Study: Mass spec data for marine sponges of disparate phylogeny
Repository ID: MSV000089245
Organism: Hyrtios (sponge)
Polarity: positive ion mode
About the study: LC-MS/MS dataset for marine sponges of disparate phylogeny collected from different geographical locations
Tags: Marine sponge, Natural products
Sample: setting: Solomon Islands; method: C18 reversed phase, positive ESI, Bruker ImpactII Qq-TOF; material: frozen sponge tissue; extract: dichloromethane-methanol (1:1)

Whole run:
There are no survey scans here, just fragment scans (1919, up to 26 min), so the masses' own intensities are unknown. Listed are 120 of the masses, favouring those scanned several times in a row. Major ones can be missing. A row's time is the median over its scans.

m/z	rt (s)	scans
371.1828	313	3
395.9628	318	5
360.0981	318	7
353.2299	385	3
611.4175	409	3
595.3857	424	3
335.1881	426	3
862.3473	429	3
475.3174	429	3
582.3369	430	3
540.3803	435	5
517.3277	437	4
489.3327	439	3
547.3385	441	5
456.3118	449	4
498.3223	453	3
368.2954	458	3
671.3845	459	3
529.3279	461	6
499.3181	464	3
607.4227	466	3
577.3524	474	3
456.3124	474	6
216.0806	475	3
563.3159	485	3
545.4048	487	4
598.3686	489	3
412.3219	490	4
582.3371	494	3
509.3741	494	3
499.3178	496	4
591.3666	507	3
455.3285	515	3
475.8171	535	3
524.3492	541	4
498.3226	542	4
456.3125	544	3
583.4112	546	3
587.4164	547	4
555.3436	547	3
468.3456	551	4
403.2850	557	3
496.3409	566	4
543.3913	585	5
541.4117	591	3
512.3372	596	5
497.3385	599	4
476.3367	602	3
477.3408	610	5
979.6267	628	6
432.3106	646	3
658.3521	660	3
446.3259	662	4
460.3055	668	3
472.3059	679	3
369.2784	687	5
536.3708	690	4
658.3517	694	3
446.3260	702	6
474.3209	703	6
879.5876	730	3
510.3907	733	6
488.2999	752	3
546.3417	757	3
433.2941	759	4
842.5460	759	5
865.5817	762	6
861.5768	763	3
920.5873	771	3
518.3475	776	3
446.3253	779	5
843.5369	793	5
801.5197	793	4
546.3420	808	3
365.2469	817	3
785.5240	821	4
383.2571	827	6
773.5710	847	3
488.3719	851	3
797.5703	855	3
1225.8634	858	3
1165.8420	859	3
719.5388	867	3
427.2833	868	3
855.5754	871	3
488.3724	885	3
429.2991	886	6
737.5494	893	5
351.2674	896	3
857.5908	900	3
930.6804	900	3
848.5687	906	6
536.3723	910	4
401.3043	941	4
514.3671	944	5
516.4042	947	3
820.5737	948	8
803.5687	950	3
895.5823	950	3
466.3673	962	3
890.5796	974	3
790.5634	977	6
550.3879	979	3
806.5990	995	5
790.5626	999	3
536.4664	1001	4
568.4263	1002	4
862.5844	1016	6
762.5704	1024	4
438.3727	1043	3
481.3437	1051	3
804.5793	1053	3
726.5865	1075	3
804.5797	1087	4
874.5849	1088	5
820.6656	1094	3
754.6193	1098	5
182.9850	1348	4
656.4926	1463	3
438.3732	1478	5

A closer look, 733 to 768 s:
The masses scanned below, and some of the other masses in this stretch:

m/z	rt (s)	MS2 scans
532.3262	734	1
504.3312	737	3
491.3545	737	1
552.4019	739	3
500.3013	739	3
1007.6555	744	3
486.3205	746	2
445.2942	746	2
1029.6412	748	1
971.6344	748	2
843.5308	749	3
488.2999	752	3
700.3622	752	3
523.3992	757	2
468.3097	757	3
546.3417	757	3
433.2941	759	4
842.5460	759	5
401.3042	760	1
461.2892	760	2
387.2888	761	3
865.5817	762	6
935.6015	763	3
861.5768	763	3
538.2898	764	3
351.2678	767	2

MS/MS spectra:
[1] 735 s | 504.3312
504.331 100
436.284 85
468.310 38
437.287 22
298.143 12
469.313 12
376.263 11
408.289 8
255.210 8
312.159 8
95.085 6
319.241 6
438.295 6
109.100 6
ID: C29H46NO6+; most likely C29H45NO6 as [M+H]+. No structure assigned.
Assigned peaks: 95.085 C7H11+ | 109.100 C8H13+ | 255.210 C19H27+ | 376.263 C26H34NO+ | 408.289 C27H38NO2+ | 436.284 C28H38NO3+ | 468.310 C29H42NO4+ (2 H2O lost) | 504.331 precursor

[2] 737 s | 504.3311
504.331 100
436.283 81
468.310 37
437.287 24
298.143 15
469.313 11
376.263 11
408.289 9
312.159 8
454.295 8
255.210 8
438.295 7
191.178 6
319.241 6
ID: C29H46NO6+; most likely C29H45NO6 as [M+H]+. No structure assigned.
Assigned peaks: 255.210 C19H27+ | 376.263 C26H34NO+ | 408.289 C27H38NO2+ | 436.283 C28H38NO3+ | 454.295 C28H40NO4+ | 468.310 C29H42NO4+ (2 H2O lost) | 504.331 precursor

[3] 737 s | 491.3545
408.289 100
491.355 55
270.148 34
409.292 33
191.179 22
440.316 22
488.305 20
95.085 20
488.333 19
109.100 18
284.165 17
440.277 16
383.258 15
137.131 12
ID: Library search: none. No formula scored well. Small ions: 137.131 C10H17+, 109.100 C8H13+, 95.085 C7H11+.

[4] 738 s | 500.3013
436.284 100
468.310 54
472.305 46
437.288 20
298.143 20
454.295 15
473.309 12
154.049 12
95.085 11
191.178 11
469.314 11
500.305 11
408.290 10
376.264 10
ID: C29H42NO6+; most likely C29H41NO6 as [M+H]+. No structure assigned.
Possible structures for C29H41NO6 [M+H]+ (probability): SMTP-5, CC(C)=CCCC(C)=CCCC1(C)Oc2c(c(O)cc3c2CN(C(CC(C)C)C(=O)O)C3=O)CC1O: 0.13 | SMTP-10L, CCC(C)C(C(=O)O)N1Cc2c(cc(O)c3c2OC(C)(CCC=C(C)CCC=C(C)C)C(O)C3)C1=O: 0.05 | other: 0.82
Assigned peaks: 95.085 C7H11+ | 154.049 C7H8NO3+ | 298.143 C18H20NO3+ | 376.264 C26H34NO+ | 408.290 C27H38NO2+ (C2H4O4 lost) | 436.284 C28H38NO3+ (CH2O2 + H2O lost) | 454.295 C28H40NO4+ (CH2O2 lost) | 472.305 C28H42NO5+ (CO lost) | 500.305 precursor

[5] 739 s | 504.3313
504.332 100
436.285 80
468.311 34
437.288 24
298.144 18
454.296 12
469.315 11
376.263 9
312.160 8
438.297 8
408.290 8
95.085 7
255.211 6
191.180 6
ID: C29H46NO6+; most likely C29H45NO6 as [M+H]+. No structure assigned.
Assigned peaks: 95.085 C7H11+ | 255.211 C19H27+ | 376.263 C26H34NO+ | 408.290 C27H38NO2+ | 436.285 C28H38NO3+ | 454.296 C28H40NO4+ | 468.311 C29H42NO4+ (2 H2O lost) | 504.332 precursor

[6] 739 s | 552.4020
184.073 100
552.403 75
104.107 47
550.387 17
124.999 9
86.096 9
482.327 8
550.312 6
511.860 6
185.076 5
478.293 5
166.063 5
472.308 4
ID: Lipid: LPC 20:0 (C28H58NO7P, [M+H]+).
Assigned peaks: 86.096 C5H12N+ | 104.107 C5H14NO+ | 124.999 C2H6O4P+ | 166.063 C5H13NO3P+ | 184.073 C5H15NO4P+ | 552.403 precursor

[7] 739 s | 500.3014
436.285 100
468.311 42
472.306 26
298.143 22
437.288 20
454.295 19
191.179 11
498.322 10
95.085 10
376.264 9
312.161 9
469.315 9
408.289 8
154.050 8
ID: C29H42NO6+; most likely C29H41NO6 as [M+H]+. No structure assigned.
Possible structures for C29H41NO6 [M+H]+ (probability): SMTP-5, CC(C)=CCCC(C)=CCCC1(C)Oc2c(c(O)cc3c2CN(C(CC(C)C)C(=O)O)C3=O)CC1O: 0.13 | SMTP-10L, CCC(C)C(C(=O)O)N1Cc2c(cc(O)c3c2OC(C)(CCC=C(C)CCC=C(C)C)C(O)C3)C1=O: 0.05 | other: 0.82
Assigned peaks: 95.085 C7H11+ | 154.050 C7H8NO3+ | 298.143 C18H20NO3+ | 376.264 C26H34NO+ | 408.289 C27H38NO2+ (C2H4O4 lost) | 436.285 C28H38NO3+ (CH2O2 + H2O lost) | 454.295 C28H40NO4+ (CH2O2 lost) | 472.306 C28H42NO5+ (CO lost)

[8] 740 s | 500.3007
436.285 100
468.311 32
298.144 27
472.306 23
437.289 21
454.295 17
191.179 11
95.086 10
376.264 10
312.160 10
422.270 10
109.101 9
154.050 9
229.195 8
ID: Best ion formula, uncertain: C29H42NO6+.
Assigned peaks: 95.086 C7H11+ | 109.101 C8H13+ | 154.050 C7H8NO3+ | 229.195 C17H25+ | 298.144 C18H20NO3+ | 312.160 C19H22NO3+ | 376.264 C26H34NO+ | 422.270 C27H36NO3+ (C2H6O3 lost) | 436.285 C28H38NO3+ (CH2O2 + H2O lost) | 454.295 C28H40NO4+ (CH2O2 lost) | 472.306 C28H42NO5+ (CO lost)

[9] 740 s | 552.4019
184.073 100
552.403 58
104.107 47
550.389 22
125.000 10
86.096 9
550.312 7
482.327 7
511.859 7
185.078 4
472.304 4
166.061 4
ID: Lipid: LPC 20:0 (C28H58NO7P, [M+H]+). Branching and the place of the chain on the backbone are not determined.
Assigned peaks: 86.096 C5H12N+ | 104.107 C5H14NO+ | 125.000 C2H6O4P+ | 166.061 C5H13NO3P+ | 184.073 C5H15NO4P+ | 552.403 precursor

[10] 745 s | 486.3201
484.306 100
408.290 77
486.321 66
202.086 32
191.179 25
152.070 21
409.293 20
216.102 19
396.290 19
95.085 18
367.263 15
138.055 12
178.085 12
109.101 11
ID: C29H44NO5+; most likely C29H43NO5 as [M+H]+. No structure assigned.
Assigned peaks: 95.085 C7H11+ | 109.101 C8H13+ | 138.055 C7H8NO2+ | 152.070 C8H10NO2+ | 178.085 C10H12NO2+ | 202.086 C12H12NO2+ | 216.102 C13H14NO2+ | 367.263 C25H35O2+ | 396.290 C26H38NO2+ (C3H6O3 lost) | 408.290 C27H38NO2+ (C2H6O3 lost) | 486.321 precursor

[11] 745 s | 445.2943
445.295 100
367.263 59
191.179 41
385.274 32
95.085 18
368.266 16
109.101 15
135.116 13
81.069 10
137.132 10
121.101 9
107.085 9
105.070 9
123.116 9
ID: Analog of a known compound (CC(=O)OCC(=CC(=O)O)CCC1C(C=O)=CCC2C(C)(C)CCCC12C); mass difference +68.0626, +C5H8. 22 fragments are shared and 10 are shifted. Likely C27H40O5, observed as [M+H]+. Treat the relationship as a lead only.
Assigned peaks: 81.069 C6H9+ | 95.085 C7H11+ | 105.070 C8H9+ | 107.085 C8H11+ | 109.101 C8H13+ | 123.116 C9H15+ | 137.132 C10H17+ | 367.263 C25H35O2+ (C2H6O3 lost) | 385.274 C25H37O3+ (C2H4O2 lost) | 445.295 precursor

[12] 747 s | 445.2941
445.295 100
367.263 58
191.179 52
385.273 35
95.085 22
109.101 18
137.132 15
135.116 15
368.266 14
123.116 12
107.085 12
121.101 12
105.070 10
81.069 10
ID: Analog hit: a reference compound | CC(=O)OCC(=CC(=O)O)CCC1C(C=O)=CCC2C(C)(C)CCCC12C | [M+H]+ | delta +68.0626 | +C5H8. 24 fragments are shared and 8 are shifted. So [M+H]+ of C27H40O5. Treat the relationship as a lead only.
Assigned peaks: 81.069 C6H9+ | 95.085 C7H11+ | 105.070 C8H9+ | 107.085 C8H11+ | 109.101 C8H13+ | 123.116 C9H15+ | 137.132 C10H17+ | 367.263 C25H35O2+ (C2H6O3 lost) | 385.273 C25H37O3+ (C2H4O2 lost) | 445.295 precursor

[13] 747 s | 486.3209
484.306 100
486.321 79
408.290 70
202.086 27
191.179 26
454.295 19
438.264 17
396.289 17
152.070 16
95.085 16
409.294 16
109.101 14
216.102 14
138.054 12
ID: C29H44NO5+; most likely C29H43NO5 as [M+H]+. No structure assigned.
Assigned peaks: 95.085 C7H11+ | 109.101 C8H13+ | 138.054 C7H8NO2+ | 152.070 C8H10NO2+ | 202.086 C12H12NO2+ | 216.102 C13H14NO2+ | 396.289 C26H38NO2+ (C3H6O3 lost) | 408.290 C27H38NO2+ (C2H6O3 lost) | 438.264 C27H36NO4+ | 454.295 C28H40NO4+ (CH4O lost) | 486.321 precursor

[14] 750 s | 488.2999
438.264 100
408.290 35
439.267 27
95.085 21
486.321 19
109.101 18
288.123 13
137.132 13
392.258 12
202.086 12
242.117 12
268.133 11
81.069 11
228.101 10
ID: Best ion formula, uncertain: C28H42NO6+.
Assigned peaks: 81.069 C6H9+ | 95.085 C7H11+ | 109.101 C8H13+ | 137.132 C10H17+ | 202.086 C12H12NO2+ | 228.101 C14H14NO2+ | 242.117 C15H16NO2+ | 268.133 C17H18NO2+ | 288.123 C16H18NO4+ | 392.258 C26H34NO2+ | 408.290 C27H38NO2+ (CH4O4 lost) | 438.264 C27H36NO4+

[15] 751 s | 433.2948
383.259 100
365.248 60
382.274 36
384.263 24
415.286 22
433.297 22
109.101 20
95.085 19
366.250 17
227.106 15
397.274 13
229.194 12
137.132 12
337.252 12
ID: C26H41O5+; most likely C26H40O5 as [M+H]+. No structure assigned.
Assigned peaks: 95.085 C7H11+ | 109.101 C8H13+ | 137.132 C10H17+ | 227.106 C15H15O2+ | 229.194 C17H25+ | 337.252 C24H33O+ | 365.248 C25H33O2+ | 383.259 C25H35O3+ | 397.274 C26H37O3+ (2 H2O lost) | 433.297 precursor

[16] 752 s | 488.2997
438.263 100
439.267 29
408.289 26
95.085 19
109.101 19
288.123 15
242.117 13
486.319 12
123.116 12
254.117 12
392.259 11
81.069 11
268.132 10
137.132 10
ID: Best ion formula, uncertain: C28H42NO6+.
Assigned peaks: 81.069 C6H9+ | 95.085 C7H11+ | 109.101 C8H13+ | 123.116 C9H15+ | 137.132 C10H17+ | 242.117 C15H16NO2+ | 254.117 C16H16NO2+ | 268.132 C17H18NO2+ | 288.123 C16H18NO4+ | 392.259 C26H34NO2+ | 408.289 C27H38NO2+ (CH4O4 lost) | 438.263 C27H36NO4+

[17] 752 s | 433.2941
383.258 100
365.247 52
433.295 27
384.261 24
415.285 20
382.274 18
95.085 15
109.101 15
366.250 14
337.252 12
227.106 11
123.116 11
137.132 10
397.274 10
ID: The ion is C26H41O5+.
Assigned peaks: 95.085 C7H11+ | 109.101 C8H13+ | 123.116 C9H15+ | 137.132 C10H17+ | 227.106 C15H15O2+ | 337.252 C24H33O+ | 365.247 C25H33O2+ | 383.258 C25H35O3+ | 397.274 C26H37O3+ (2 H2O lost) | 415.285 C26H39O4+ (H2O lost) | 433.295 precursor

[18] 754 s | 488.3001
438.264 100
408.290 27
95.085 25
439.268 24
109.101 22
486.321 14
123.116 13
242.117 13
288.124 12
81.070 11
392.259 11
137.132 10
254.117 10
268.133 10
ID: Best ion formula, uncertain: C28H42NO6+.
Assigned peaks: 81.070 C6H9+ | 95.085 C7H11+ | 109.101 C8H13+ | 123.116 C9H15+ | 137.132 C10H17+ | 242.117 C15H16NO2+ | 254.117 C16H16NO2+ | 268.133 C17H18NO2+ | 288.124 C16H18NO4+ | 392.259 C26H34NO2+ | 408.290 C27H38NO2+ (CH4O4 lost) | 438.264 C27H36NO4+

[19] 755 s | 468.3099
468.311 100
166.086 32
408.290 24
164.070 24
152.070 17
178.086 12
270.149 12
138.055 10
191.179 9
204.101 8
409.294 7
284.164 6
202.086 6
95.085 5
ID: C29H42NO4+; most likely C29H41NO4 as [M+H]+. No structure assigned. Likely class: Prenol lipids.
Assigned peaks: 95.085 C7H11+ | 138.055 C7H8NO2+ | 152.070 C8H10NO2+ | 164.070 C9H10NO2+ | 166.086 C9H12NO2+ | 178.086 C10H12NO2+ | 202.086 C12H12NO2+ | 204.101 C12H14NO2+ | 270.149 C17H20NO2+ | 284.164 C18H22NO2+ | 408.290 C27H38NO2+ (C2H4O2 lost) | 468.311 precursor

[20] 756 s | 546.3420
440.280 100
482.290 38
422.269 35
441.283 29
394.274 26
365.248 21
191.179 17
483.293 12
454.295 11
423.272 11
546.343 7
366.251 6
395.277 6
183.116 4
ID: [M+H]+ of C31H47NO7; a weak lead is COC1CC2C3(C)CCC4C(C)(C)CCCC4(C)C3CC(OC(C)=O)C2(C)C2=C1C(=O)N(CC(=O)O)C2OC or something close to it.
Possible structures for C31H47NO7 [M+H]+ (probability): COC1CC2C3(C)CCC4C(C)(C)CCCC4(C)C3CC(OC(C)=O)C2(C)C2=C1C(=O)N(CC(=O)O)C2OC: 0.19 | other: 0.81
Assigned peaks: 183.116 C14H15+ | 365.248 C25H33O2+ | 394.274 C26H36NO2+ | 440.280 C27H38NO4+ | 454.295 C28H40NO4+ (C3H8O3 lost) | 482.290 C29H40NO5+ | 546.343 precursor

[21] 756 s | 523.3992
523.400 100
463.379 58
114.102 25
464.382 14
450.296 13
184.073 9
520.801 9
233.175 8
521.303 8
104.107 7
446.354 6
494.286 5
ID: Best ion formula, uncertain: C31H55O6+. Another ion of the same compound would help confirm this.

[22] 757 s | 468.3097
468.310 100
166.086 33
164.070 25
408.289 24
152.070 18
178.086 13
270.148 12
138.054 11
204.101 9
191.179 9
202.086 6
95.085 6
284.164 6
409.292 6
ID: C29H42NO4+; most likely C29H41NO4 as [M+H]+. No structure assigned. Likely class: Prenol lipids.
Assigned peaks: 95.085 C7H11+ | 138.054 C7H8NO2+ | 152.070 C8H10NO2+ | 164.070 C9H10NO2+ | 166.086 C9H12NO2+ | 178.086 C10H12NO2+ | 202.086 C12H12NO2+ | 204.101 C12H14NO2+ | 270.148 C17H20NO2+ | 284.164 C18H22NO2+ | 408.289 C27H38NO2+ (C2H4O2 lost) | 468.310 precursor

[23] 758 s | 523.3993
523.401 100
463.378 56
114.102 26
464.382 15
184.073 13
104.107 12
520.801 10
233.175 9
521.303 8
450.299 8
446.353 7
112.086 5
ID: Best ion formula, uncertain: C31H55O6+. Another ion of the same compound would help confirm this.

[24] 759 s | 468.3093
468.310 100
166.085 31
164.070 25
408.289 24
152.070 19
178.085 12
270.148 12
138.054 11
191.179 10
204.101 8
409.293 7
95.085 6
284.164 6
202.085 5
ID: C29H42NO4+; most likely C29H41NO4 as [M+H]+. No structure assigned. Likely class: Prenol lipids.
Assigned peaks: 95.085 C7H11+ | 138.054 C7H8NO2+ | 152.070 C8H10NO2+ | 164.070 C9H10NO2+ | 166.085 C9H12NO2+ | 178.085 C10H12NO2+ | 202.085 C12H12NO2+ | 204.101 C12H14NO2+ | 270.148 C17H20NO2+ | 284.164 C18H22NO2+ | 408.289 C27H38NO2+ (C2H4O2 lost) | 468.310 precursor

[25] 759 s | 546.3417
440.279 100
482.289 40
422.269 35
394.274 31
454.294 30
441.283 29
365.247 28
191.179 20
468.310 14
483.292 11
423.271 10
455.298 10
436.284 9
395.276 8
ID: [M+H]+ of C31H47NO7; a weak lead is COC1CC2C3(C)CCC4C(C)(C)CCCC4(C)C3CC(OC(C)=O)C2(C)C2=C1C(=O)N(CC(=O)O)C2OC or something close to it.
Possible structures for C31H47NO7 [M+H]+ (probability): COC1CC2C3(C)CCC4C(C)(C)CCCC4(C)C3CC(OC(C)=O)C2(C)C2=C1C(=O)N(CC(=O)O)C2OC: 0.19 | other: 0.81
Assigned peaks: 365.247 C25H33O2+ | 394.274 C26H36NO2+ | 436.284 C28H38NO3+ | 440.279 C27H38NO4+ | 454.294 C28H40NO4+ (C3H8O3 lost) | 468.310 C29H42NO4+ (C2H6O3 lost) | 482.289 C29H40NO5+

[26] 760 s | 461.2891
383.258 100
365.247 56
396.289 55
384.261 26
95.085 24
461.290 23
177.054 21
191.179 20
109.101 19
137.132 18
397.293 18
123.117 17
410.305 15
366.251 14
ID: C27H41O6+; most likely C27H40O6 as [M+H]+. No structure assigned.
Assigned peaks: 95.085 C7H11+ | 109.101 C8H13+ | 123.117 C9H15+ | 137.132 C10H17+ | 177.054 C10H9O3+ | 365.247 C25H33O2+ | 383.258 C25H35O3+ (C2H6O3 lost) | 461.290 precursor

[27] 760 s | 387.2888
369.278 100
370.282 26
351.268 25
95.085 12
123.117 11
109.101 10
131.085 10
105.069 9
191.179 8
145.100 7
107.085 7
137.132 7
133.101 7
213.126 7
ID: The ion is C25H39O3+.
Possible structures for C25H38O3 [M+H]+ (probability): CC1(C)CCCC2(C)C1CCC1(C)C2CC(O)C2(C)C(C=O)C(C=O)=CCC12: 0.05 | CC1(C)CCCC2(C)C1CCC1(C)C3CC(O)C4=CC(=O)OC4C3(C)CCC21: 0.05 | other: 0.90
Assigned peaks: 95.085 C7H11+ | 105.069 C8H9+ | 107.085 C8H11+ | 109.101 C8H13+ | 123.117 C9H15+ | 131.085 C10H11+ | 133.101 C10H13+ | 137.132 C10H17+ | 145.100 C11H13+ | 213.126 C15H17O+ | 351.268 C25H35O+ (2 H2O lost) | 369.278 C25H37O2+ (H2O lost)

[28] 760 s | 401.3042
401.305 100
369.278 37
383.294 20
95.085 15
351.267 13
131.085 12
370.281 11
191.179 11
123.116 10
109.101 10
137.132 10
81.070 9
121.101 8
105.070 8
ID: C26H41O3+; most likely C26H40O3 as [M+H]+. No structure assigned.
Assigned peaks: 81.070 C6H9+ | 95.085 C7H11+ | 105.070 C8H9+ | 109.101 C8H13+ | 121.101 C9H13+ | 123.116 C9H15+ | 131.085 C10H11+ | 137.132 C10H17+ | 351.267 C25H35O+ | 369.278 C25H37O2+ (CH4O lost) | 383.294 C26H39O2+ (H2O lost) | 401.305 precursor

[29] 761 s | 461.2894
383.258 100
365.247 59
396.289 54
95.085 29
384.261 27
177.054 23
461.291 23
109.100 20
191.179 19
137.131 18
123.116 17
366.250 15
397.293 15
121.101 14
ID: C27H41O6+; most likely C27H40O6 as [M+H]+. No structure assigned.
Assigned peaks: 95.085 C7H11+ | 109.100 C8H13+ | 121.101 C9H13+ | 123.116 C9H15+ | 137.131 C10H17+ | 177.054 C10H9O3+ | 365.247 C25H33O2+ | 383.258 C25H35O3+ (C2H6O3 lost) | 461.291 precursor

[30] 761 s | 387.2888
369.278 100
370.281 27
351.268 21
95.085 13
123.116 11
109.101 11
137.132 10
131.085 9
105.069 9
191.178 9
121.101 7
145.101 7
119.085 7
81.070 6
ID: C25H39O3+; most likely C25H38O3 as [M+H]+. No structure assigned.
Possible structures for C25H38O3 [M+H]+ (probability): CC1(C)CCCC2(C)C1CCC1(C)C2CC(O)C2(C)C(C=O)C(C=O)=CCC12: 0.06 | CC1(C)CCCC2(C)C1CCC1(C)C3CC(O)C4=CC(=O)OC4C3(C)CCC21: 0.05 | other: 0.89
Assigned peaks: 81.070 C6H9+ | 95.085 C7H11+ | 105.069 C8H9+ | 109.101 C8H13+ | 119.085 C9H11+ | 121.101 C9H13+ | 123.116 C9H15+ | 131.085 C10H11+ | 137.132 C10H17+ | 145.101 C11H13+ | 351.268 C25H35O+ (2 H2O lost) | 369.278 C25H37O2+ (H2O lost)

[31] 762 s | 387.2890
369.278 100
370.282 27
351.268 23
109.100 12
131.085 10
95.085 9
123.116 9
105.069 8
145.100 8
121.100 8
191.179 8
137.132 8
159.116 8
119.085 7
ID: C25H39O3+; most likely C25H38O3 as [M+H]+. No structure assigned.
Possible structures for C25H38O3 [M+H]+ (probability): CC1(C)CCCC2(C)C1CCC1(C)C2CC(O)C2(C)C(C=O)C(C=O)=CCC12: 0.07 | CC1(C)CCCC2(C)C1CCC1(C)C3CC(O)C4=CC(=O)OC4C3(C)CCC21: 0.06 | CC1(C)CCCC2(C)C1CCC1(C)C2CC(O)C2(C)C3C(=O)OCC3=CCC12: 0.06 | other: 0.81
Assigned peaks: 95.085 C7H11+ | 105.069 C8H9+ | 109.100 C8H13+ | 119.085 C9H11+ | 121.100 C9H13+ | 123.116 C9H15+ | 131.085 C10H11+ | 137.132 C10H17+ | 145.100 C11H13+ | 159.116 C12H15+ | 351.268 C25H35O+ (2 H2O lost) | 369.278 C25H37O2+ (H2O lost)

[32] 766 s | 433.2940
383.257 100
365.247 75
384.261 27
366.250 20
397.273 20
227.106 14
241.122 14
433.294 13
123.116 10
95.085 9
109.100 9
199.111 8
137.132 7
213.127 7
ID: C26H41O5+; most likely C26H40O5 as [M+H]+. No structure assigned.
Assigned peaks: 95.085 C7H11+ | 109.100 C8H13+ | 123.116 C9H15+ | 137.132 C10H17+ | 199.111 C14H15O+ | 213.127 C15H17O+ | 227.106 C15H15O2+ | 365.247 C25H33O2+ | 383.257 C25H35O3+ | 397.273 C26H37O3+ (2 H2O lost) | 433.294 precursor

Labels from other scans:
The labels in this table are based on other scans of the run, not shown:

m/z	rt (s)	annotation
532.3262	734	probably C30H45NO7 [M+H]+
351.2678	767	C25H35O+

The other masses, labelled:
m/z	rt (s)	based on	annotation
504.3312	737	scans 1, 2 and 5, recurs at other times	probably C29H45NO6 [M+H]+ (perhaps background, or a peak's tail)
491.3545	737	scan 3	unknown
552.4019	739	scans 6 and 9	LPC 20:0, C28H58NO7P [M+H]+
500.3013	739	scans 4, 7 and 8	probably C29H41NO6 [M+H]+
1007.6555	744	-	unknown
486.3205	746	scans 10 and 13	probably C29H43NO5 [M+H]+
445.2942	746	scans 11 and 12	probably C27H40O5 [M+H]+
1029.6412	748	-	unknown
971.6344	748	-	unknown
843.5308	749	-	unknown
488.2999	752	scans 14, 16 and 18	tentatively C28H42NO6+
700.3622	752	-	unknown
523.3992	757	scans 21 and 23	tentatively C31H55O6+
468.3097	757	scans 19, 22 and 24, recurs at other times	probably C29H41NO4 [M+H]+ (perhaps background, or a peak's tail)
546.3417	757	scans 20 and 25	tentatively COC1CC2C3(C)CCC4C(C)(C)CCCC4(C)C3CC(OC(C)=O)C2(C)C2=C1C(=O)N(CC(=O)O)C2OC or an isomer, C31H47NO7 [M+H]+
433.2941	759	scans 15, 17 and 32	probably C26H40O5 [M+H]+
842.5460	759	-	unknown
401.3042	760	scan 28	probably C26H40O3 [M+H]+
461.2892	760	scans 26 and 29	probably C27H40O6 [M+H]+
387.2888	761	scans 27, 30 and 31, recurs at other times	probably C25H38O3 [M+H]+ (perhaps background, or a peak's tail)
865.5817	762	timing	probably [2M+H]+ of the molecule that gives 433.2941 (C26H40O5)
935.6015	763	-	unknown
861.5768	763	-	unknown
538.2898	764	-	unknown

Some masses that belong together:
- At 759 s, 2 masses probably come from one molecule, C26H40O5: 433.2941 [M+H]+ and 865.5817 [2M+H]+.